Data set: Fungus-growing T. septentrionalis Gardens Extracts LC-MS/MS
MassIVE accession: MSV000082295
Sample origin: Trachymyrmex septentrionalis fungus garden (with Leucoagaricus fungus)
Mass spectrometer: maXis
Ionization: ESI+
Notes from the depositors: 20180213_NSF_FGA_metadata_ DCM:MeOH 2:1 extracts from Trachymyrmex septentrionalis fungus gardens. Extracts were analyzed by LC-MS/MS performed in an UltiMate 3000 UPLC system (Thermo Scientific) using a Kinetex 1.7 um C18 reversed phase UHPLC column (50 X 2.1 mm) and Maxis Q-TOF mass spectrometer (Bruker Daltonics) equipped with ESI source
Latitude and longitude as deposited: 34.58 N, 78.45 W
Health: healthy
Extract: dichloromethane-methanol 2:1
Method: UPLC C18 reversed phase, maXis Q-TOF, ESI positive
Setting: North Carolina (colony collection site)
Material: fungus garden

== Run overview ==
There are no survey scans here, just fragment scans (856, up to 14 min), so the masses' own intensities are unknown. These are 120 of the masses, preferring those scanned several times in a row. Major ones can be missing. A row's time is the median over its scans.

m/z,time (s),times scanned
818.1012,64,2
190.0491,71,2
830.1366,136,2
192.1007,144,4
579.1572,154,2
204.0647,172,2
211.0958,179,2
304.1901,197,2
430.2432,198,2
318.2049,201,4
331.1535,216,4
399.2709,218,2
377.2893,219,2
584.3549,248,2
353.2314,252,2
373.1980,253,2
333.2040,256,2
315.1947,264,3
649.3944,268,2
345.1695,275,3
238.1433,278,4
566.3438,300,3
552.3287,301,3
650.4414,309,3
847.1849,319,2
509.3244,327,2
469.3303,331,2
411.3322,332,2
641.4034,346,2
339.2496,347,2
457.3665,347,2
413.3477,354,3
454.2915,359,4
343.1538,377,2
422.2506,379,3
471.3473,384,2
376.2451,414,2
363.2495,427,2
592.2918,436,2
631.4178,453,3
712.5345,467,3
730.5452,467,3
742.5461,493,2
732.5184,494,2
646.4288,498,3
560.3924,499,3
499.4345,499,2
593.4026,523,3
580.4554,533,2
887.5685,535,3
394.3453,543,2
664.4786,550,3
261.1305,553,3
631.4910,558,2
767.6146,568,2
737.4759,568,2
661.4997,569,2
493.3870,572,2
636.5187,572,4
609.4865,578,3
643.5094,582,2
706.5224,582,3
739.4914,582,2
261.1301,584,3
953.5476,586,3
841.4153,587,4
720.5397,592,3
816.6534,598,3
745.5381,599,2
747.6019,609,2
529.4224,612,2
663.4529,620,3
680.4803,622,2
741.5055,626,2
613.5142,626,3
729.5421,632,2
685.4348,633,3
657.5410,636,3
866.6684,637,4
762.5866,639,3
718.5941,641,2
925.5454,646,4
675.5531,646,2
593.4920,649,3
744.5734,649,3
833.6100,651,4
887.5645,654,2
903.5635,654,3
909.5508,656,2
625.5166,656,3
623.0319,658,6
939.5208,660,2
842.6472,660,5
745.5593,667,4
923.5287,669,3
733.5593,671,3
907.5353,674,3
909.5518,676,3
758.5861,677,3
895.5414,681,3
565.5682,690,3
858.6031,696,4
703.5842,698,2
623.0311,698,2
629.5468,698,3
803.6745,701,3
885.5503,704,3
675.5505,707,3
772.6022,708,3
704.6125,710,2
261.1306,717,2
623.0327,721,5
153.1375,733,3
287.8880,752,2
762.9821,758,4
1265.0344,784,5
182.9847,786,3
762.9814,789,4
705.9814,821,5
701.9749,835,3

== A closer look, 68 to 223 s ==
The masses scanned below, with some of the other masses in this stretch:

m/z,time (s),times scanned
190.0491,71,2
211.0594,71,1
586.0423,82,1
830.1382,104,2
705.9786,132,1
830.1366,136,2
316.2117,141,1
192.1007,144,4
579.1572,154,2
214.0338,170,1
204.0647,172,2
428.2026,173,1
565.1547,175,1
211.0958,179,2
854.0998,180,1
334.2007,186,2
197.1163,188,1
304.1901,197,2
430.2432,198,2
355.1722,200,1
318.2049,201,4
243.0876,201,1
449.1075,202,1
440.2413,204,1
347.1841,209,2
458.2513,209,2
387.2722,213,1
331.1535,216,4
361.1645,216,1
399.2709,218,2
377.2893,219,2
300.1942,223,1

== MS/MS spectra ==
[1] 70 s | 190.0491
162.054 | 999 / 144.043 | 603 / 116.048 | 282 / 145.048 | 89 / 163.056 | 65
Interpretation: Likely Kynurenic acid, O=C(O)c1cc(=O)c2ccccc2[nH]1 (C10H7NO3, [M+H]+). Confidence 0.78. Class: Quinolines and derivatives.
Peak formulas, by exact mass:
116.048 C8H6N+ (loss of C2H2O3)
144.043 C9H6NO+ (loss of CH2O2)
162.054 C9H8NO2+ (loss of CO)
Chance of each structure for C10H7NO3 [M+H]+:
0.78 Kynurenic acid, O=C(O)c1cc(=O)c2ccccc2[nH]1
0.05 8-hydroxy-2-quinolinecarboxylic acid, O=C(O)c1ccc2cccc(O)c2n1
0.17 other

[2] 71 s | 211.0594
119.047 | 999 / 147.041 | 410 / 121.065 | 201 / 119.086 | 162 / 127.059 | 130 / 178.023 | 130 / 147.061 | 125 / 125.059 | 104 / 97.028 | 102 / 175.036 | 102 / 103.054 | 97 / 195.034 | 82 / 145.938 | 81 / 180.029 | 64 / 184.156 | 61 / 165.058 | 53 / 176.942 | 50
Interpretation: Best ion formula, uncertain: C10H11O5+. Much of the strong signal is not assigned to this ion.

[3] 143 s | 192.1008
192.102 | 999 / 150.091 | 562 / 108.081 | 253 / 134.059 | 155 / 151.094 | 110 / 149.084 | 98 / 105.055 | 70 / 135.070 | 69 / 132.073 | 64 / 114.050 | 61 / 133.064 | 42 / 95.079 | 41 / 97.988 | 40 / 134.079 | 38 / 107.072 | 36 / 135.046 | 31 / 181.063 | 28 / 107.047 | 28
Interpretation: Composition C11H14NO2+; not identified further. This scan alone may not settle the call. Confidence 0.94.
Peak formulas, by exact mass:
108.081 C7H10N+ (loss of C4H4O2)
133.064 C9H9O+ (loss of C2H5NO)
149.084 C9H11NO+•
150.091 C9H12NO+ (loss of C2H2O)
192.102 C11H14NO2+ (precursor)

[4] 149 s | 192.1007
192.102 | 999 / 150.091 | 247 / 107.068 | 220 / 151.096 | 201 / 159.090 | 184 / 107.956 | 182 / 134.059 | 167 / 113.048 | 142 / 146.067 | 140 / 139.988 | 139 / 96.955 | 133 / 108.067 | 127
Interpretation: Best ion formula, uncertain: C11H14NO2+. This scan alone may not settle the call.

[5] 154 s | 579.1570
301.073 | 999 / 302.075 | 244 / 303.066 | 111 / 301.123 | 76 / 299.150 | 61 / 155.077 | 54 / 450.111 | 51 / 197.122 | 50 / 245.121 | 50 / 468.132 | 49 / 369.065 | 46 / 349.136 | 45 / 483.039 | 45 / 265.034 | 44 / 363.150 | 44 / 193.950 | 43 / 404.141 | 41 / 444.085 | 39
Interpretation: Best ion formula, uncertain: C36H30NaO2P2+. This scan alone may not settle the call.

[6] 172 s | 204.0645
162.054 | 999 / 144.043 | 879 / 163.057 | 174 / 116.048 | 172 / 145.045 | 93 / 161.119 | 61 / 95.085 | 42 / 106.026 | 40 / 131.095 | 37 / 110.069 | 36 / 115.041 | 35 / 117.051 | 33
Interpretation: Best ion formula, uncertain: C11H10NO3+. The call may need more than this one scan. Confidence 0.63.
Peak formulas, by exact mass:
144.043 C9H6NO+ (loss of C2H4O2)
162.054 C9H8NO2+ (loss of C2H2O)

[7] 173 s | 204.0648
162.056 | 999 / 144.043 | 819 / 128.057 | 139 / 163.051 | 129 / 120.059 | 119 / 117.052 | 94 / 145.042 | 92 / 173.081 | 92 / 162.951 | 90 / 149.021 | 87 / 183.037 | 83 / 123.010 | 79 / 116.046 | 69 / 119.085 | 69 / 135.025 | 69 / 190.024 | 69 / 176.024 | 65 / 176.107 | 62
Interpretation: Best ion formula, uncertain: C11H10NO3+. The call may need more than this one scan.

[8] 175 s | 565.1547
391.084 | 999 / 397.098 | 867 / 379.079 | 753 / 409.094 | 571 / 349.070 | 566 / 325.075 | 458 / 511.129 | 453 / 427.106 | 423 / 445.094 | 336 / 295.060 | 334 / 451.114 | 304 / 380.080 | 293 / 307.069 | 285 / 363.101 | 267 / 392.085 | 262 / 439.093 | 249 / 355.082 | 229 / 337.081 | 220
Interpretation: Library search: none. Formula: undetermined.

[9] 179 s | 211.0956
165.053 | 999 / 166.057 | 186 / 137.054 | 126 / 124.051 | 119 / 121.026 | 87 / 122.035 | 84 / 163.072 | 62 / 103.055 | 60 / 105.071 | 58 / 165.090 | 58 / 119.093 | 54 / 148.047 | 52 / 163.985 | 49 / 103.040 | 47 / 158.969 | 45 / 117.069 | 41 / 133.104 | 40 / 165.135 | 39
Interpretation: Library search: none. Formula: undetermined. Precursor loses C2H6O to 165.053. Fragments with one fitting formula: 105.071 C8H9+, 103.055 C8H7+.

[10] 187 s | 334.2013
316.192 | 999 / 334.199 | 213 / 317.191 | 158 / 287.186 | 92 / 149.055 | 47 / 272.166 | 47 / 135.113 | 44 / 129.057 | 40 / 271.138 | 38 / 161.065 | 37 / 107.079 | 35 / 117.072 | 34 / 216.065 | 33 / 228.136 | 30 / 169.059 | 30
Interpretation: Likely formula C19H27NO4 ([M+H]+, ion C19H28NO4+). Confidence 0.89.
Peak formulas, by exact mass:
272.166 C17H22NO2+ (loss of C2H6O2)
316.192 C19H26NO3+ (loss of H2O)
334.199 C19H28NO4+ (precursor)
Chance of each structure for C19H27NO4 [M+H]+:
0.46 Drotebanol, COc1ccc2c(c1OC)C13CCN(C)C(C2)C1(O)CCC(O)C3
0.54 other

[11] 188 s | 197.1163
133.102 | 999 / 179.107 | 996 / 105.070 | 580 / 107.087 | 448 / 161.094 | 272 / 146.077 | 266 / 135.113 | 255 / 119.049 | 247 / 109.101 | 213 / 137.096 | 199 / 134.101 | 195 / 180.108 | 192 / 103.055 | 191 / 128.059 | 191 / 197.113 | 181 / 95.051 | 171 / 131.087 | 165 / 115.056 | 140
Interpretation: Likely Loliolide, CC1(C)CC(O)CC2(C)OC(=O)C=C12 (C11H16O3, [M+H]+). Confidence 0.83.
Peak formulas, by exact mass:
103.055 C8H7+
105.070 C8H9+ (loss of C3H8O3)
109.101 C8H13+ (loss of C3H4O3)
119.049 C8H7O+
131.087 C10H11+
133.102 C10H13+ (loss of CH2O2 + H2O)
137.096 C9H13O+ (loss of C2H4O2)
179.107 C11H15O2+ (loss of H2O)
Chance of each structure for C11H16O3 [M+H]+:
0.83 Loliolide, CC1(C)CC(O)CC2(C)OC(=O)C=C12
0.17 other

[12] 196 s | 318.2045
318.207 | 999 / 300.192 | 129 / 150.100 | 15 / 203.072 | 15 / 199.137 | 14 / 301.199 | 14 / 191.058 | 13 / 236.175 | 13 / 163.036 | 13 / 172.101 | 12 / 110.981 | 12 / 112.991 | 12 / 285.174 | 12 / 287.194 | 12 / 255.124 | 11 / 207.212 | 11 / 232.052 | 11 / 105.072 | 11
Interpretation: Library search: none. Formula: undetermined.

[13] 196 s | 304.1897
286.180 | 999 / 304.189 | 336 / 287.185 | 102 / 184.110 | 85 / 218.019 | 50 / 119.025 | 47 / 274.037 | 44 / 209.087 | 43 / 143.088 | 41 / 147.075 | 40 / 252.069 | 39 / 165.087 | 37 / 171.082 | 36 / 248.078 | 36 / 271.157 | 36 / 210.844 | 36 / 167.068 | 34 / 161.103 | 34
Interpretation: Best ion formula, uncertain: C18H26NO3+. Confidence 0.78.
Peak formulas, by exact mass:
286.180 C18H24NO2+ (loss of H2O)
304.189 C18H26NO3+ (precursor)

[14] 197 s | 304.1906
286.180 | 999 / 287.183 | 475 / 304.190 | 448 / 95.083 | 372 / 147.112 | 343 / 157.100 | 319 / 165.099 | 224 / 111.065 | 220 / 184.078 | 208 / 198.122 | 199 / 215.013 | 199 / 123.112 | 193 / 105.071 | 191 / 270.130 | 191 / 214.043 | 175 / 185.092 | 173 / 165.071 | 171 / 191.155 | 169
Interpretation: Composition C18H26NO3+; not identified further. Much of the strong signal is not assigned to this ion.

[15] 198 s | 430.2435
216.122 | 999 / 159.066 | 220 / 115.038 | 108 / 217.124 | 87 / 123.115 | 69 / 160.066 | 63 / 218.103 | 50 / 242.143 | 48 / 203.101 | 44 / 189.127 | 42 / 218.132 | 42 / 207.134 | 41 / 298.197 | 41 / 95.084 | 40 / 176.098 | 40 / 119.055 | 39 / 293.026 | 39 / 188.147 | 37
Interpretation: Best ion formula, uncertain: C21H36NO8+. Confidence 0.57.
Peak formulas, by exact mass:
159.066 C7H11O4+
189.127 C13H17O+
216.122 C10H18NO4+
218.103 C9H16NO5+

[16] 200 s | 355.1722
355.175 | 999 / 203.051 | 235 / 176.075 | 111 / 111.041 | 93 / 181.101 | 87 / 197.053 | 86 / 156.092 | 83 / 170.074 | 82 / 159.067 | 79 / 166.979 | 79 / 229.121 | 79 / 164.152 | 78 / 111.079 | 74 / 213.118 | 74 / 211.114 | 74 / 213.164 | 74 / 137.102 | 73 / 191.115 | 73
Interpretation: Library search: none. Formula: undetermined.

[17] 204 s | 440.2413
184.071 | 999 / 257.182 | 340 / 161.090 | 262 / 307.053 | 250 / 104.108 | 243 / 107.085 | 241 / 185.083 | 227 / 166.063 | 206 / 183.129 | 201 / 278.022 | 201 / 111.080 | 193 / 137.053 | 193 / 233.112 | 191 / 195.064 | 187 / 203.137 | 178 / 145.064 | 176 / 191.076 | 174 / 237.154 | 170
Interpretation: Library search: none. Formula: undetermined. Fragments with one fitting formula: 107.085 C8H11+, 104.108 C5H14NO+.

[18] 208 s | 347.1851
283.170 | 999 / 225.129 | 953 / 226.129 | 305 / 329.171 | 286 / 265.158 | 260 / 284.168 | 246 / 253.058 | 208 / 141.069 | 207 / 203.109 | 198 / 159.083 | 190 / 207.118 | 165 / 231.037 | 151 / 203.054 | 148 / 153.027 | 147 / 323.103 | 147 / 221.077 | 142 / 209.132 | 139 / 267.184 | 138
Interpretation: Likely formula C20H26O5 ([M+H]+, ion C20H27O5+). Much of the strong signal is not assigned to this ion.

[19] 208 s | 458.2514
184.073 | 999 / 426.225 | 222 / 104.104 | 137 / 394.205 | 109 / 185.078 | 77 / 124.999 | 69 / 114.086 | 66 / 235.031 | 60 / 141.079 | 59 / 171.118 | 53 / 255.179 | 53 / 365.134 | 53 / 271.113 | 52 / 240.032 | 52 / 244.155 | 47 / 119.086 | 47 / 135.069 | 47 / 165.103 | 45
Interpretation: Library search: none. Formula: undetermined. Precursor loses CH4O to 426.225. Fragments with one fitting formula: 171.118 C13H15+.

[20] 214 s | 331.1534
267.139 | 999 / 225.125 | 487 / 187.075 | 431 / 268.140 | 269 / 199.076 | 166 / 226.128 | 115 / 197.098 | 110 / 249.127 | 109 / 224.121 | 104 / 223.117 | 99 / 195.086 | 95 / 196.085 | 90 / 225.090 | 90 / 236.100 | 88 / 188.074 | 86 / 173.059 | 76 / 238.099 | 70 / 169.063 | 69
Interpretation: Likely formula C19H22O5 ([M+H]+, ion C19H23O5+). Confidence 0.95.
Peak formulas, by exact mass:
173.059 C11H9O2+
187.075 C12H11O2+
199.076 C13H11O2+
224.121 C16H16O+•
225.090 C15H13O2+
249.127 C18H17O+
267.139 C18H19O2+ (loss of CH2O2 + H2O)

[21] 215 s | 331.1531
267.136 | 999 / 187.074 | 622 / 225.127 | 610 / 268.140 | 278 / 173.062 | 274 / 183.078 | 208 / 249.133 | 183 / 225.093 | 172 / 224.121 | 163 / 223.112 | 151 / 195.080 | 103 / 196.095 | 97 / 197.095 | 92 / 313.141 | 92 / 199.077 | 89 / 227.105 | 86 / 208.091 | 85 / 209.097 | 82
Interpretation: Likely formula C19H22O5 ([M+H]+, ion C19H23O5+). Confidence 0.96.
Peak formulas, by exact mass:
187.074 C12H11O2+
195.080 C14H11O+
197.095 C14H13O+
209.097 C15H13O+
223.112 C16H15O+
224.121 C16H16O+•
225.093 C15H13O2+
225.127 C16H17O+
267.136 C18H19O2+ (loss of CH2O2 + H2O)

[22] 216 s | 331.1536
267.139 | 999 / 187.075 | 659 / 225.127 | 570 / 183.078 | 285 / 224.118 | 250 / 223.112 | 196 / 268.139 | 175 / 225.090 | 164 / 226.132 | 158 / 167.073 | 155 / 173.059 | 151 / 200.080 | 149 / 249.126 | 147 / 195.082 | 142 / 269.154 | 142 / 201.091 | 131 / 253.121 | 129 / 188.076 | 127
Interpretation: Likely formula C19H22O5 ([M+H]+, ion C19H23O5+). Confidence 0.93.
Peak formulas, by exact mass:
173.059 C11H9O2+
187.075 C12H11O2+
201.091 C13H13O2+
223.112 C16H15O+
224.118 C16H16O+•
225.090 C15H13O2+
225.127 C16H17O+
249.126 C18H17O+
253.121 C17H17O2+ (loss of C2H6O3)
267.139 C18H19O2+ (loss of CH2O2 + H2O)
269.154 C18H21O2+ (loss of CH2O3)

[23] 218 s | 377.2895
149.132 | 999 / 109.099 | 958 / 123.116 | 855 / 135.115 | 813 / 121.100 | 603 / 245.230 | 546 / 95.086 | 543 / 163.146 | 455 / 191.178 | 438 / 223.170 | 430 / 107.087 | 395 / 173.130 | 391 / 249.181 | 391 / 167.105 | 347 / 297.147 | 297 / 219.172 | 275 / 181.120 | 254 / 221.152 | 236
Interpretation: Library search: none. Formula: undetermined. Fragments with one fitting formula: 95.086 C7H11+.

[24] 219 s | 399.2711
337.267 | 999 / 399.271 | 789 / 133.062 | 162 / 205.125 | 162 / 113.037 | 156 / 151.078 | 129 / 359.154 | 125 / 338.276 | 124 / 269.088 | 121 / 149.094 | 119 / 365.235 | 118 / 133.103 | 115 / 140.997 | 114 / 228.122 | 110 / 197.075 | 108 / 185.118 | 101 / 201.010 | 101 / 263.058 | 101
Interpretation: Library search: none. Formula: undetermined. Fragments with one fitting formula: 133.103 C10H13+.

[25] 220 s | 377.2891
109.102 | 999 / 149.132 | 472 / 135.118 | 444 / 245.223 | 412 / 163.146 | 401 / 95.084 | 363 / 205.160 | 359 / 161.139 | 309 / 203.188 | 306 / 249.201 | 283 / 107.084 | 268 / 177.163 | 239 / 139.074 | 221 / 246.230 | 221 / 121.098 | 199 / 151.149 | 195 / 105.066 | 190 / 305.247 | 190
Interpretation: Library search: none. Formula: undetermined. Fragments with one fitting formula: 161.139 C6H17N4O+, 151.149 C11H19+, 109.102 C8H13+, 105.066 C3H9N2O2+.

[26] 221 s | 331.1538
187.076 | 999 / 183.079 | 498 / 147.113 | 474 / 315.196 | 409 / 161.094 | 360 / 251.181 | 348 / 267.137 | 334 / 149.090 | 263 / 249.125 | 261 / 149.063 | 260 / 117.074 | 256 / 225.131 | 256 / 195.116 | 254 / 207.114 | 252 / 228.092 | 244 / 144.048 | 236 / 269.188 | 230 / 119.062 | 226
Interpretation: Composition C19H23O5+; not identified further. This scan alone may not settle the call. Much of the strong signal is not assigned to this ion.

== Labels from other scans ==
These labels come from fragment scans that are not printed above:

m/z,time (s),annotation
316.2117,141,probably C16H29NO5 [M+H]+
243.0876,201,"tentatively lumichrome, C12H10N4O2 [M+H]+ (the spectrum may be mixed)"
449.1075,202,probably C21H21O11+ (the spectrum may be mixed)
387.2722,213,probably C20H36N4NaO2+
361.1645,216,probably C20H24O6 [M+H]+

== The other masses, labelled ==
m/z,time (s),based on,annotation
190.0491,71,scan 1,"likely Kynurenic acid, C10H7NO3 [M+H]+"
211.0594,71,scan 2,tentatively C10H11O5+ (the spectrum may be mixed)
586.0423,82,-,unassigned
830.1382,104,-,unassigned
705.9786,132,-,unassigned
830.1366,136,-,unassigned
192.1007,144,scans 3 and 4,probably C11H14NO2+
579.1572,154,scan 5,tentatively C36H30NaO2P2+
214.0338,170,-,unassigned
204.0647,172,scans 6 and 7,tentatively C11H10NO3+
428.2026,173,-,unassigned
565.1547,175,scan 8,unassigned
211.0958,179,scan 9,unassigned
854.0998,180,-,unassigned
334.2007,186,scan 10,probably C19H27NO4 [M+H]+
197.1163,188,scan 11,"likely Loliolide, C11H16O3 [M+H]+"
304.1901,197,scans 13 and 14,tentatively C18H26NO3+
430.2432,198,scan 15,tentatively C21H36NO8+
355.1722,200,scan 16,unassigned
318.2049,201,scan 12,unassigned
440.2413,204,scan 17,unassigned
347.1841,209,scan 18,probably C20H26O5 [M+H]+ (the spectrum may be mixed)
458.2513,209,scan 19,unassigned
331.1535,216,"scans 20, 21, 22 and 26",probably C19H22O5 [M+H]+
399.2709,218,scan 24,unassigned
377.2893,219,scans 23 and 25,unassigned
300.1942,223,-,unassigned